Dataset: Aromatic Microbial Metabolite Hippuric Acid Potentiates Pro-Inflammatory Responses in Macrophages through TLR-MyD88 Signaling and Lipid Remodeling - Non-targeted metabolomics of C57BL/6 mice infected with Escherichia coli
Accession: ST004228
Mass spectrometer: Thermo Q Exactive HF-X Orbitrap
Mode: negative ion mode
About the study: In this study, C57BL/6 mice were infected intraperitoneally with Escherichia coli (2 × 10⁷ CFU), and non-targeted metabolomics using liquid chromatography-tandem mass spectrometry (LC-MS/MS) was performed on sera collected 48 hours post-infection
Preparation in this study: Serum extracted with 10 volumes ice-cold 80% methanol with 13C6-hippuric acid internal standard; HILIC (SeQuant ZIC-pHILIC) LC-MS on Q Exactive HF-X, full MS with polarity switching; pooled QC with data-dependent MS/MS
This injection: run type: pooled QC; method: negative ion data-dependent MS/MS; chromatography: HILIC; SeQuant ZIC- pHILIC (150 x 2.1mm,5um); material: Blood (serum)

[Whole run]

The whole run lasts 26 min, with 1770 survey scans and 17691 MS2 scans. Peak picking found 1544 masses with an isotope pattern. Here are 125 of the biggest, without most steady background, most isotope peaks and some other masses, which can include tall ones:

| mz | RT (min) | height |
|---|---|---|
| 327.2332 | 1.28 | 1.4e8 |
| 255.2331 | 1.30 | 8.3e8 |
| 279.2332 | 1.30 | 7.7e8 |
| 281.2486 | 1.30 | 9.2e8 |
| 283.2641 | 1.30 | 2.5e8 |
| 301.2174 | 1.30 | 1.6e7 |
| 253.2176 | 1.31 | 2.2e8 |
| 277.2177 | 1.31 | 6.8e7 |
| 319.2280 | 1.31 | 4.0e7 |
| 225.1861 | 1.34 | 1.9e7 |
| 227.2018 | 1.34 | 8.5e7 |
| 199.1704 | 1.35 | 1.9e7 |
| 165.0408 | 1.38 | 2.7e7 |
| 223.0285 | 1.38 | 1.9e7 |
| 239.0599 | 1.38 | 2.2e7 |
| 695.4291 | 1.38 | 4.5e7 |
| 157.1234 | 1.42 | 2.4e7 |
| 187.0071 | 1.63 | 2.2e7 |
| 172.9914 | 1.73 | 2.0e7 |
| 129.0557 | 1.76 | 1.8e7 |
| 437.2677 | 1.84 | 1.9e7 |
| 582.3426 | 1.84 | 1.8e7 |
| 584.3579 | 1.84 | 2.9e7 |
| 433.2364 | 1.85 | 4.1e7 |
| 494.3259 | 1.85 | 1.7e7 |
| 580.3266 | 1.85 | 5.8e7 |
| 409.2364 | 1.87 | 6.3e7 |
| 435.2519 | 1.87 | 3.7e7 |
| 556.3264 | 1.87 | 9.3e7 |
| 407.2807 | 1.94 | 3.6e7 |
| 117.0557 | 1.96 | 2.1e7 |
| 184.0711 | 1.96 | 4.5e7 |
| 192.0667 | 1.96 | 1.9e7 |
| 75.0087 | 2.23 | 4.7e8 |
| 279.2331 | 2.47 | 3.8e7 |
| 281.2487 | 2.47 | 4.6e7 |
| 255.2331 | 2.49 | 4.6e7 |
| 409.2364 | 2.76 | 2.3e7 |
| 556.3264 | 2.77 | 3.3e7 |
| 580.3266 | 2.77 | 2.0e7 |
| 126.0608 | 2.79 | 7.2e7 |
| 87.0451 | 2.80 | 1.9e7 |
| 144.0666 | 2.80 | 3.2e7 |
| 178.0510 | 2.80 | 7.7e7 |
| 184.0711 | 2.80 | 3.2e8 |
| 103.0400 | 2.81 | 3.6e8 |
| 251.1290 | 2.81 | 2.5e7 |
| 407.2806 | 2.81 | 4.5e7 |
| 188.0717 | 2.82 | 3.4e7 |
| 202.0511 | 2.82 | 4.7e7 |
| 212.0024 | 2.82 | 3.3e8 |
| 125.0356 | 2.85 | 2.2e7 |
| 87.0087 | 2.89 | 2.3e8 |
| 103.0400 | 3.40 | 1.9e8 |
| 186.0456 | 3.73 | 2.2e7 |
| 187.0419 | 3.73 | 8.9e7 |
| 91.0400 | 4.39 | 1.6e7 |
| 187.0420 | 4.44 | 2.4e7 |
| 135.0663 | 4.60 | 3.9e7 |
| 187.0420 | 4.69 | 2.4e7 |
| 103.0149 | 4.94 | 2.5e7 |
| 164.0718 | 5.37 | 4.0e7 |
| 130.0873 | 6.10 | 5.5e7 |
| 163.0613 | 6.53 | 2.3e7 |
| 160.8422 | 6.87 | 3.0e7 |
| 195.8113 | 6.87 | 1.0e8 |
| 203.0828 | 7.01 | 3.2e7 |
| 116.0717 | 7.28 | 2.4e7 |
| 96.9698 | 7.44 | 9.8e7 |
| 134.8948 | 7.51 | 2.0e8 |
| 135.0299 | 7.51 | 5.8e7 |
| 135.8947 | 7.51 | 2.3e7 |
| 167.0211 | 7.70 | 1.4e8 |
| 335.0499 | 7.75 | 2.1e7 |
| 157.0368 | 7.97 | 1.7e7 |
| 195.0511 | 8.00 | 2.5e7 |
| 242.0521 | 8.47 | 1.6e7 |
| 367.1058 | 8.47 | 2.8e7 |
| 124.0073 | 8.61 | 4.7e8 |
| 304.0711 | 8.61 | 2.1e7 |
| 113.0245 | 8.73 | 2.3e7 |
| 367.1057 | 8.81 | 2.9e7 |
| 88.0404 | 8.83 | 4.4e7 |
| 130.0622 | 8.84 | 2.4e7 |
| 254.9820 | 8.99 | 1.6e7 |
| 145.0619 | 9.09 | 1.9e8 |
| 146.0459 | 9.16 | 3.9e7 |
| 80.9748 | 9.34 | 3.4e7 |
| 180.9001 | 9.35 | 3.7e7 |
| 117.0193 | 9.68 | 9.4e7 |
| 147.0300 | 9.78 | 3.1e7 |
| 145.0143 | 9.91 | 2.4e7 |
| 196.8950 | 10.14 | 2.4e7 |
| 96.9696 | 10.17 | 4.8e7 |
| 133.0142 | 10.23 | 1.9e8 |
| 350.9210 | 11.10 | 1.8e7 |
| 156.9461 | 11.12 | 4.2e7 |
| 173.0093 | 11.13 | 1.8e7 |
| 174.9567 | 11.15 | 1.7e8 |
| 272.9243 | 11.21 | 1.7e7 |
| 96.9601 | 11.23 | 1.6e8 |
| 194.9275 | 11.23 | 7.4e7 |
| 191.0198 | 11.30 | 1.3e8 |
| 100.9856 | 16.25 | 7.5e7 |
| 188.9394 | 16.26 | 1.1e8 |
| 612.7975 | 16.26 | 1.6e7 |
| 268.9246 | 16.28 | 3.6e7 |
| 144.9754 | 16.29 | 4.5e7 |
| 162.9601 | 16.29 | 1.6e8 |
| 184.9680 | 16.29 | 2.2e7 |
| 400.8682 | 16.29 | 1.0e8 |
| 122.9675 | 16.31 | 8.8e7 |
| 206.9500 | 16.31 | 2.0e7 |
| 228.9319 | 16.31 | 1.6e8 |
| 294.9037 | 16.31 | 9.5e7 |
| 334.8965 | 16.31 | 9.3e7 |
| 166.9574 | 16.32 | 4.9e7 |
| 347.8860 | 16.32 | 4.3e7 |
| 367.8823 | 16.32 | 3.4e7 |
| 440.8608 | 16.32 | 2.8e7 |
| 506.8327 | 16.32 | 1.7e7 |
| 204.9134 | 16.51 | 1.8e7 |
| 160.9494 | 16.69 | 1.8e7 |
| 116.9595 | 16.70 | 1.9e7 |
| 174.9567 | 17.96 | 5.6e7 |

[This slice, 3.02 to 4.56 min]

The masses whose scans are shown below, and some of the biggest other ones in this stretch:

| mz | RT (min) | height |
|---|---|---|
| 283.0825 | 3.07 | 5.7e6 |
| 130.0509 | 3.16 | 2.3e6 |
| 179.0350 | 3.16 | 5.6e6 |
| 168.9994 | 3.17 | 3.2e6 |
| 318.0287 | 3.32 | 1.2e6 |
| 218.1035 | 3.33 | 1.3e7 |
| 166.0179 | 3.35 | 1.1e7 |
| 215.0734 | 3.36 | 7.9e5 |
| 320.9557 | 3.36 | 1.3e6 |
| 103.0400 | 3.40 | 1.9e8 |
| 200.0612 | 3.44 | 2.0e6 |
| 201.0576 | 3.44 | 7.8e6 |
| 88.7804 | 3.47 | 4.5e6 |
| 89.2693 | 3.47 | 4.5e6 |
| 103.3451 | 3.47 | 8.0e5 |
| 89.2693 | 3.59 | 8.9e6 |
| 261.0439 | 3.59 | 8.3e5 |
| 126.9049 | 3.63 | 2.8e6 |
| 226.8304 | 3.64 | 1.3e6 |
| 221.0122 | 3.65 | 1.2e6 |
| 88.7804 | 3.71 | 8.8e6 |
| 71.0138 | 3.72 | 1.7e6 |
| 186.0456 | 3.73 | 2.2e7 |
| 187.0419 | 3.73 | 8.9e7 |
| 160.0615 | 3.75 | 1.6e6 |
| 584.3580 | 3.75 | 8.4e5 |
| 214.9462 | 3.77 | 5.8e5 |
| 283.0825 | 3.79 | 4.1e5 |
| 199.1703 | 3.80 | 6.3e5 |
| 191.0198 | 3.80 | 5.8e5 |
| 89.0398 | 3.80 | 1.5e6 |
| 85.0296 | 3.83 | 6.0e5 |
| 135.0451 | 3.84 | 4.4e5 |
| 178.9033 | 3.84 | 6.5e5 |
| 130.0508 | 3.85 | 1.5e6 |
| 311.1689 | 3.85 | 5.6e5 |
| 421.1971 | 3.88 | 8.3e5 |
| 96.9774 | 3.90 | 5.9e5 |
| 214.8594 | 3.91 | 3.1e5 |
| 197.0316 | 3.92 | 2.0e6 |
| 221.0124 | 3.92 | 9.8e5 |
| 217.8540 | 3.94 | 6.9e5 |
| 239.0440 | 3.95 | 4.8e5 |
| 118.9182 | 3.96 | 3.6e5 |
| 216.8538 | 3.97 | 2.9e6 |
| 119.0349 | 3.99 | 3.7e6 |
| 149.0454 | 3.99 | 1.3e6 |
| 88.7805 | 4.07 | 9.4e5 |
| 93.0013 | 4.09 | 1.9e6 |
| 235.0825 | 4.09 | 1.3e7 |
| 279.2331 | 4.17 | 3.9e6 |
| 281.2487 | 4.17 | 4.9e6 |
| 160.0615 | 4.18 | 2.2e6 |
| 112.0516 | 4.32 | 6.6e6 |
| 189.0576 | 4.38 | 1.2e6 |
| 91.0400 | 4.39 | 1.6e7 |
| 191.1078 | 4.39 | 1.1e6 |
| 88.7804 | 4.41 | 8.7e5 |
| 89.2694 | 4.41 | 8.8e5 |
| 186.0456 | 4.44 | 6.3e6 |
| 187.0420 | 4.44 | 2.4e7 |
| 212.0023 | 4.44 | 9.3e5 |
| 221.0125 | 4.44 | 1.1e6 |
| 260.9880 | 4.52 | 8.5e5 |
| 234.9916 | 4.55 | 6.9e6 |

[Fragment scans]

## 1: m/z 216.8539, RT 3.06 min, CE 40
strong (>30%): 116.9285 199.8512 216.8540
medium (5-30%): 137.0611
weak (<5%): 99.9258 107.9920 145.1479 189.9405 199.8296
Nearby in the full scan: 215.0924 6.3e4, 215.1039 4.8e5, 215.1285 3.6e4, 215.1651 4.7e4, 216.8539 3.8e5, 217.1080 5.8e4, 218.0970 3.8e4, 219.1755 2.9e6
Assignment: Likely inorganic or metal-containing ion. Confidence 0.80.

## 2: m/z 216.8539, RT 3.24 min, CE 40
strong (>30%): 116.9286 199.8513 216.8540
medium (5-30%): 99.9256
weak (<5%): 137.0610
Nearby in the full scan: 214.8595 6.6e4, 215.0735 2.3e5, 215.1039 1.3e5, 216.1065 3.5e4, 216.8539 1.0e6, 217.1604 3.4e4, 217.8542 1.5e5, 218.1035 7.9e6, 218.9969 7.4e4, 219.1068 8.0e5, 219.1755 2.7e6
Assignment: Likely inorganic or metal-containing ion. Confidence 0.80.

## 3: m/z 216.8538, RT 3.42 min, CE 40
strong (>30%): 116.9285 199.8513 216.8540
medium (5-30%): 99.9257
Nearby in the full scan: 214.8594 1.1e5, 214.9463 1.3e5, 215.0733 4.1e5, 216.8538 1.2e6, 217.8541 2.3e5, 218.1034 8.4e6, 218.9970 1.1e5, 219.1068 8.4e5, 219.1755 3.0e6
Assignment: Likely inorganic or metal-containing ion. Confidence 0.80.

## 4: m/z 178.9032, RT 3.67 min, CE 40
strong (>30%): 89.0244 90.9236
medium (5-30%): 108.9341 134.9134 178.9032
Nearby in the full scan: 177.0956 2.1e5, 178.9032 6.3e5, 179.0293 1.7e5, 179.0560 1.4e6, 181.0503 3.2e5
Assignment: Likely inorganic or metal-containing ion. A better scan would help confirm this. Confidence 0.78. The spectrum may be mixed.

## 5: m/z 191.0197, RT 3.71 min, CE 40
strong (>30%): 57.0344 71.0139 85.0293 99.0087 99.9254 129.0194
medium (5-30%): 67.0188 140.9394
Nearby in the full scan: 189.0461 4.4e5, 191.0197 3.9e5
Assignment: C6H7O7-; most likely C6H8O7 as [M-H]-. No structure assigned. Confidence 1.00.
Annotated peaks: 57.0344: C3H5O- | 67.0188: C4H3O- | 71.0139: C3H3O2- | 85.0293: C4H5O2- | 99.0087: C4H3O3- (C2H4O4 lost) | 129.0194: C5H5O4- (CH2O3 lost)

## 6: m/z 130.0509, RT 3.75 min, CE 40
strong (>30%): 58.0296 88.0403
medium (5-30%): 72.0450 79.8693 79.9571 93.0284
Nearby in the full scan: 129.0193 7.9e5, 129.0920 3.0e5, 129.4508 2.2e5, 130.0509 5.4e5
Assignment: C5H8NO3-; most likely C5H9NO3 as [M-H]-. No structure assigned. Confidence 0.98.
Annotated peaks: 58.0296: C2H4NO- (C3H4O2 lost) | 72.0450: C3H6NO- (C2H2O2 lost) | 88.0403: C3H6NO2- (C2H2O lost)

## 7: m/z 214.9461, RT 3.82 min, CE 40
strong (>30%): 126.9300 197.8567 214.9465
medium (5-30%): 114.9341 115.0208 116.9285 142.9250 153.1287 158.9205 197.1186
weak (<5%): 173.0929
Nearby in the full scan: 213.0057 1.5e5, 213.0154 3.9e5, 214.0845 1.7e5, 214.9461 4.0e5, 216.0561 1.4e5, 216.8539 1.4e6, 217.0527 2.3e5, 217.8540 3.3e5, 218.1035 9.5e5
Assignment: Likely inorganic or metal-containing ion. Confidence 0.80.

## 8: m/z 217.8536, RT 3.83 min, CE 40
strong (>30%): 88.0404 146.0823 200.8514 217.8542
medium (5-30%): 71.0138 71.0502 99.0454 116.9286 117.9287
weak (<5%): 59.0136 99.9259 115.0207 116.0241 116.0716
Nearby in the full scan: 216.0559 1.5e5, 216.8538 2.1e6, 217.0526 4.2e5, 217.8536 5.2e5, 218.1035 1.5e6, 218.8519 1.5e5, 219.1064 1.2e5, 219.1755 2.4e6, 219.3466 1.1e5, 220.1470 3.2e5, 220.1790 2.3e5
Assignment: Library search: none. No formula scored well. The spectrum may be mixed.

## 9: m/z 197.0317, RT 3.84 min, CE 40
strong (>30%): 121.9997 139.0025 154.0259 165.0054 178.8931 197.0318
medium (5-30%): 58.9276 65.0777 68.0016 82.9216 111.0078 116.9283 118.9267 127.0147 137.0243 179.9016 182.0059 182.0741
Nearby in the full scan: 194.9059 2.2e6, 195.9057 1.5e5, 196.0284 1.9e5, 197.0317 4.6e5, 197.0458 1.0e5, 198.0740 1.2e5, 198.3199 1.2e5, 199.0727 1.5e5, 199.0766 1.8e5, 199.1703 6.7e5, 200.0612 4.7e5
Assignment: C6H5N4O4-; most likely C6H6N4O4 as [M-H]-. No structure assigned. Confidence 0.98.
Annotated peaks: 121.9997: C4N3O2- (C2H5NO2 lost) | 127.0147: C4H3N2O3- (C2H2N2O lost) | 139.0025: C4HN3O3-• | 154.0259: C5H4N3O3- (HNCO lost) | 197.0318: C6H5N4O4- precursor
Chance of each structure for C6H6N4O4 [M-H]-: 1-methoxy-7,9-dihydro-3H-purine-2,6,8-trione, COn1c(=O)[nH]c2[nH]c(=O)[nH]c2c1=O (0.07) | 9-methoxy-3,7-dihydropurine-2,6,8-trione, COn1c(=O)[nH]c2c(=O)[nH]c(=O)[nH]c21 (0.05) | other (0.88)

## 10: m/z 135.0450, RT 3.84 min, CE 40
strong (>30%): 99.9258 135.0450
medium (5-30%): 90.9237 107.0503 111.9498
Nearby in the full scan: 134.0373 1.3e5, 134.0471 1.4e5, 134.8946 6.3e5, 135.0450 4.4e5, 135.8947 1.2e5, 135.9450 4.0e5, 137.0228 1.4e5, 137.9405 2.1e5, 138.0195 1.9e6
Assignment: The ion is C8H7O2-. The spectrum may be mixed.

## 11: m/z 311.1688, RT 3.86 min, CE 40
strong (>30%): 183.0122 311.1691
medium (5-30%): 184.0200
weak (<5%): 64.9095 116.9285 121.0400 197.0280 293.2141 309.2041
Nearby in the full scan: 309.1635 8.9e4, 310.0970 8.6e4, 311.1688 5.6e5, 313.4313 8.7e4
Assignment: C17H27O3S-; most likely C17H28O3S as [M-H]-. No structure assigned. Confidence 0.97.
Annotated peaks: 183.0122: C8H7O3S- | 184.0200: C8H8O3S-• | 197.0280: C9H9O3S- | 311.1691: C17H27O3S- precursor
Chance of each structure for C17H28O3S [M-H]-: 4-undecan-3-ylbenzenesulfonic acid, CCCCCCCCC(CC)c1ccc(S(=O)(=O)O)cc1 (0.13) | 4-undecan-6-ylbenzenesulfonic acid, CCCCCC(CCCCC)c1ccc(S(=O)(=O)O)cc1 (0.11) | C11-LAS, CCCCCCC(CCCC)c1ccc(S(=O)(=O)O)cc1 (0.07) | 4-undecan-2-ylbenzenesulfonic acid, CCCCCCCCCC(C)c1ccc(S(=O)(=O)O)cc1 (0.07) | other (0.62)

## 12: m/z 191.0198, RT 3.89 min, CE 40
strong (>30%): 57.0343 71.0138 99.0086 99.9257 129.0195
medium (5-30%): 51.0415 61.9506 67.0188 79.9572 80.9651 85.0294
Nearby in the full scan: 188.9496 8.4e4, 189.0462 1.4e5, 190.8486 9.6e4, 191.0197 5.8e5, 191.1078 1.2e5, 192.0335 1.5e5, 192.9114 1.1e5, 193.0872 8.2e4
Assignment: C6H7O7-; most likely C6H8O7 as [M-H]-. No structure assigned. Confidence 0.99.
Annotated peaks: 57.0343: C3H5O- | 67.0188: C4H3O- | 71.0138: C3H3O2- | 85.0294: C4H5O2- | 99.0086: C4H3O3- (C2H4O4 lost) | 129.0195: C5H5O4- (CH2O3 lost)

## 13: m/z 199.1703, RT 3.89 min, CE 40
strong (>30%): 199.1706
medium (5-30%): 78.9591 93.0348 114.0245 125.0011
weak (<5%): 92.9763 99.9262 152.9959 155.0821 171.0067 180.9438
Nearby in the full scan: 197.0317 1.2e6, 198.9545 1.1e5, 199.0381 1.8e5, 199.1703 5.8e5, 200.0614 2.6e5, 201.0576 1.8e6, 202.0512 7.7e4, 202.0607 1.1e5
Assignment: Tentative composition C12H23O2-.

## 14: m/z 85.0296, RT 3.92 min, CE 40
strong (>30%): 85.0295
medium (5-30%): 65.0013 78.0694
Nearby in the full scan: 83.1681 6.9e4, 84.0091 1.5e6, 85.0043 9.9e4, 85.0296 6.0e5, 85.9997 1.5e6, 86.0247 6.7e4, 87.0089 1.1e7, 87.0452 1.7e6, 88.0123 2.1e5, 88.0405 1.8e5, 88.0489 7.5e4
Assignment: The ion is C4H5O2-. May be an in-source fragment.

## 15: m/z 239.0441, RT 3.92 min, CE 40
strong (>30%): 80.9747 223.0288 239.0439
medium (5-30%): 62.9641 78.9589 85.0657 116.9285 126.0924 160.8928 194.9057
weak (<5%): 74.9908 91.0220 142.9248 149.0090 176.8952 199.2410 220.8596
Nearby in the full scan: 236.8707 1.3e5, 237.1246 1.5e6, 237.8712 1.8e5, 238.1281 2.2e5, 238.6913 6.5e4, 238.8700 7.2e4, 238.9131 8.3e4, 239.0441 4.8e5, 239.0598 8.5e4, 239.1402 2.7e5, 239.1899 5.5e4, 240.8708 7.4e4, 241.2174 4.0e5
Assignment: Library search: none. No formula scored well. The spectrum may be mixed.

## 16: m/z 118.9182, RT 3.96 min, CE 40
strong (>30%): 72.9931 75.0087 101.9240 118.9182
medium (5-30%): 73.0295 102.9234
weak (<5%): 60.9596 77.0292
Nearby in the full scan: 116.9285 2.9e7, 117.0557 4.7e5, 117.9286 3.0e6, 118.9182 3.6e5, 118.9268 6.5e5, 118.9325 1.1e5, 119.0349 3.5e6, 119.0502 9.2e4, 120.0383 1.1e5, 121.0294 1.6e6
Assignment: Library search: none. No formula scored well. The spectrum may be mixed.

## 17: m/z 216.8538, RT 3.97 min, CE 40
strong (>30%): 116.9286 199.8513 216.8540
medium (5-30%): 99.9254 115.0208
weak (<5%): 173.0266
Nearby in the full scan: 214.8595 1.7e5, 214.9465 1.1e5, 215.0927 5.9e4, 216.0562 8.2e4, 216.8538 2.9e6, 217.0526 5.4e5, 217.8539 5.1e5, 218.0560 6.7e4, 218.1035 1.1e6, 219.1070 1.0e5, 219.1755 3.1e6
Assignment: Likely inorganic or metal-containing ion. Confidence 0.80.

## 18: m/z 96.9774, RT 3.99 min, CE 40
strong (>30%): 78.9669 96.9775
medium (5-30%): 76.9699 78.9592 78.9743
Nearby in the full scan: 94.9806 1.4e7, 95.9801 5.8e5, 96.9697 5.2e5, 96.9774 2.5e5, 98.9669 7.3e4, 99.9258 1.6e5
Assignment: Likely inorganic or metal-containing ion. Confidence 0.80. The spectrum may be mixed.

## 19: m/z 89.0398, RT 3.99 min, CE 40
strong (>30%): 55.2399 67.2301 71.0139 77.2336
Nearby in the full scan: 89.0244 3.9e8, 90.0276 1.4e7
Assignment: Tentative composition C7H5-. Another ion of the same compound would help confirm this. The spectrum may be mixed.

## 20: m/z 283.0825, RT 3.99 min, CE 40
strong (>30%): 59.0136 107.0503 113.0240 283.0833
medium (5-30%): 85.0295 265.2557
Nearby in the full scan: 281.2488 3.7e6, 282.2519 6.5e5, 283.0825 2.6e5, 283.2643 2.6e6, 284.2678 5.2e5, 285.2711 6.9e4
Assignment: [M-H]- of C13H16O7; probably P-cresol glucuronide, Cc1ccc(OC2OC(C(=O)O)C(O)C(O)C2O)cc1 or a near isomer. Confidence 0.70. The spectrum may be mixed.
Annotated peaks: 59.0136: C2H3O2- | 85.0295: C4H5O2- | 107.0503: C7H7O- | 113.0240: C5H5O3- | 283.0833: C13H15O7- precursor
Chance of each structure for C13H16O7 [M-H]-: P-cresol glucuronide, Cc1ccc(OC2OC(C(=O)O)C(O)C(O)C2O)cc1 (0.09) | 3,4,5-trihydroxy-6-(2-methylphenoxy)oxane-2-carboxylic acid, Cc1ccccc1OC1OC(C(=O)O)C(O)C(O)C1O (in silico) (0.07) | other (0.84)

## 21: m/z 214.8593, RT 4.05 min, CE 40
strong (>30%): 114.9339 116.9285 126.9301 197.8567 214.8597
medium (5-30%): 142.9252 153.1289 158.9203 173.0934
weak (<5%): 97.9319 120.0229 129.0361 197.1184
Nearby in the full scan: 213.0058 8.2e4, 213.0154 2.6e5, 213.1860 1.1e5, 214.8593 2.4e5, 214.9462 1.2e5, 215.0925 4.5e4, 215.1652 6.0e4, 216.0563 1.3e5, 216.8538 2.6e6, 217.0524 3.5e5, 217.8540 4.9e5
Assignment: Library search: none. No formula scored well.

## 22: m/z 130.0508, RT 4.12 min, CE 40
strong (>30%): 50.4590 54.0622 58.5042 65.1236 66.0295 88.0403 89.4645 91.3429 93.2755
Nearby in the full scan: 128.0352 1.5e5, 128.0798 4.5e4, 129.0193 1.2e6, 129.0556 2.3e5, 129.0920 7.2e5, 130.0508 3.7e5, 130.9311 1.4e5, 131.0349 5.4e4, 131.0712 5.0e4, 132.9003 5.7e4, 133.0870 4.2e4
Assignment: Tentative composition C5H8NO3-. Some main peaks are unassigned, so the spectrum may be mixed.

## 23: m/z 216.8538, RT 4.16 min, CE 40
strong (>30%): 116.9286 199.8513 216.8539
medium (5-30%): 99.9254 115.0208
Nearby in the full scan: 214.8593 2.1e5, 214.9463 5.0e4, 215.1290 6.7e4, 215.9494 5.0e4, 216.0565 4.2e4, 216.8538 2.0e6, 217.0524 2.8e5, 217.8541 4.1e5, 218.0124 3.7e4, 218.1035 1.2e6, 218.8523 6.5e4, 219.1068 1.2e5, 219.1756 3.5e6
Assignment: Likely inorganic or metal-containing ion. Confidence 0.80.

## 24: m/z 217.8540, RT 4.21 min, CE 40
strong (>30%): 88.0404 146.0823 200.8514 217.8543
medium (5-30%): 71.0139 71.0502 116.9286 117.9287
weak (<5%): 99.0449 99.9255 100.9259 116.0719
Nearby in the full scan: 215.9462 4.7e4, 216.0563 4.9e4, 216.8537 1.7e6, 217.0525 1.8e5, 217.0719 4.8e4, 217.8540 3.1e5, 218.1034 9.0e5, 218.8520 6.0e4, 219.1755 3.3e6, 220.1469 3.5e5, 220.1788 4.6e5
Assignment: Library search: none. No formula scored well. The spectrum may be mixed.

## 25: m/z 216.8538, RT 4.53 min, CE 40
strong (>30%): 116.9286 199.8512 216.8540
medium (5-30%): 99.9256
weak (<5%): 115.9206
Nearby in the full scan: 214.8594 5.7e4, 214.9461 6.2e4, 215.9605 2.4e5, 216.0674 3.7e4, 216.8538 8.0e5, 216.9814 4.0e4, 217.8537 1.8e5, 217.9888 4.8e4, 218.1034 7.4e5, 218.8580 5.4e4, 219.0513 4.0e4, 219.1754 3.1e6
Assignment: Likely inorganic or metal-containing ion. Confidence 0.80.

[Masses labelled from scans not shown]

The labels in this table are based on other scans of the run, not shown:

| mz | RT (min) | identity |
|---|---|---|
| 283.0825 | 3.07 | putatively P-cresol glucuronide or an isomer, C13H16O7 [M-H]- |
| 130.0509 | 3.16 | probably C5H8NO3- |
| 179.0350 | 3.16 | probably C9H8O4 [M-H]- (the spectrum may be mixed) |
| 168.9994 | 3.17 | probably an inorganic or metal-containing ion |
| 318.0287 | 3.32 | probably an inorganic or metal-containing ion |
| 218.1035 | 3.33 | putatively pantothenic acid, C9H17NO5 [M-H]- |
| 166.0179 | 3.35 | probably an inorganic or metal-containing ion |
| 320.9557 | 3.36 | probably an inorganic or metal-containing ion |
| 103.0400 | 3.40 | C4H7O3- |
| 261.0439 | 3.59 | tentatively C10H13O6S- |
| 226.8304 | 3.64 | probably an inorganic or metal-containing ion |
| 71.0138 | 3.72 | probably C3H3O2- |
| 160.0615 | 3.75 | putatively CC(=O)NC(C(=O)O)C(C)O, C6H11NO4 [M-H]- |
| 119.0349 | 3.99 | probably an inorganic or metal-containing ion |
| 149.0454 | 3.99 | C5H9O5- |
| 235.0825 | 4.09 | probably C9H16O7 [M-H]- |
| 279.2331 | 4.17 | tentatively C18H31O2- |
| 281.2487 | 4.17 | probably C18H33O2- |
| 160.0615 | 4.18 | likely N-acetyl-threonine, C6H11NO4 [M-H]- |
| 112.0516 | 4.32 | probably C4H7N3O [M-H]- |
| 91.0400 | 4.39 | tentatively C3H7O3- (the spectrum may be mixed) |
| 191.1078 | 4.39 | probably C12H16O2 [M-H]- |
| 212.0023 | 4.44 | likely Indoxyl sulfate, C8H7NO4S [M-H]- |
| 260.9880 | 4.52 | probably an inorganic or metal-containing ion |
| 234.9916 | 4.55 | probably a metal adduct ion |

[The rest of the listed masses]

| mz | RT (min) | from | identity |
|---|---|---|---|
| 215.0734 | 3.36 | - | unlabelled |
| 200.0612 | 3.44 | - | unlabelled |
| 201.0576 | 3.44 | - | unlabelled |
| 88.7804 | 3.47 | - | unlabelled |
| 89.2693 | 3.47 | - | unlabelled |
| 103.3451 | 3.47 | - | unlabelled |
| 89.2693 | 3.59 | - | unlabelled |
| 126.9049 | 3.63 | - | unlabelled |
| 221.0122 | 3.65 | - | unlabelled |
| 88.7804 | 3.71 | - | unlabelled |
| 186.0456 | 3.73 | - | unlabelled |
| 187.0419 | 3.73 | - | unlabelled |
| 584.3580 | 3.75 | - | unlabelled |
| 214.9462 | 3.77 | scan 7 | probably an inorganic or metal-containing ion |
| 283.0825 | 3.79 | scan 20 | likely P-cresol glucuronide or an isomer, C13H16O7 [M-H]- (the spectrum may be mixed) |
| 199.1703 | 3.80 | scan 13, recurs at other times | tentatively C12H23O2- (perhaps background, or a peak's tail) |
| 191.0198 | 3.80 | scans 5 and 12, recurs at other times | probably C6H8O7 [M-H]- (perhaps background, or a peak's tail) |
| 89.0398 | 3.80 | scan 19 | tentatively C7H5- (the spectrum may be mixed) |
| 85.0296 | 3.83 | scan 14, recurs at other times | probably C4H5O2- (perhaps background, or a peak's tail) |
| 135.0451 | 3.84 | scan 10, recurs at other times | probably C8H7O2- (the spectrum may be mixed) (perhaps background, or a peak's tail) |
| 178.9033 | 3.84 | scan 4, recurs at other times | probably an inorganic or metal-containing ion (perhaps background, or a peak's tail) |
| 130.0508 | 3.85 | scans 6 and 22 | probably C5H9NO3 [M-H]- |
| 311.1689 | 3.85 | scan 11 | probably C17H28O3S [M-H]- |
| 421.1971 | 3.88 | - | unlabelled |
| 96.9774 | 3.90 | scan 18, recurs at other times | probably an inorganic or metal-containing ion (perhaps background, or a peak's tail) |
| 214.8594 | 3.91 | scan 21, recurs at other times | unlabelled (perhaps background, or a peak's tail) |
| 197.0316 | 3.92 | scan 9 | probably C6H6N4O4 [M-H]- |
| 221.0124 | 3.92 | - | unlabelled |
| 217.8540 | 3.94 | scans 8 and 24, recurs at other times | unlabelled (perhaps background, or a peak's tail) |
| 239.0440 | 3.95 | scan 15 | unlabelled |
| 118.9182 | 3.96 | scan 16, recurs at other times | unlabelled (perhaps background, or a peak's tail) |
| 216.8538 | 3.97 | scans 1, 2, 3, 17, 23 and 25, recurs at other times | probably an inorganic or metal-containing ion (perhaps background, or a peak's tail) |
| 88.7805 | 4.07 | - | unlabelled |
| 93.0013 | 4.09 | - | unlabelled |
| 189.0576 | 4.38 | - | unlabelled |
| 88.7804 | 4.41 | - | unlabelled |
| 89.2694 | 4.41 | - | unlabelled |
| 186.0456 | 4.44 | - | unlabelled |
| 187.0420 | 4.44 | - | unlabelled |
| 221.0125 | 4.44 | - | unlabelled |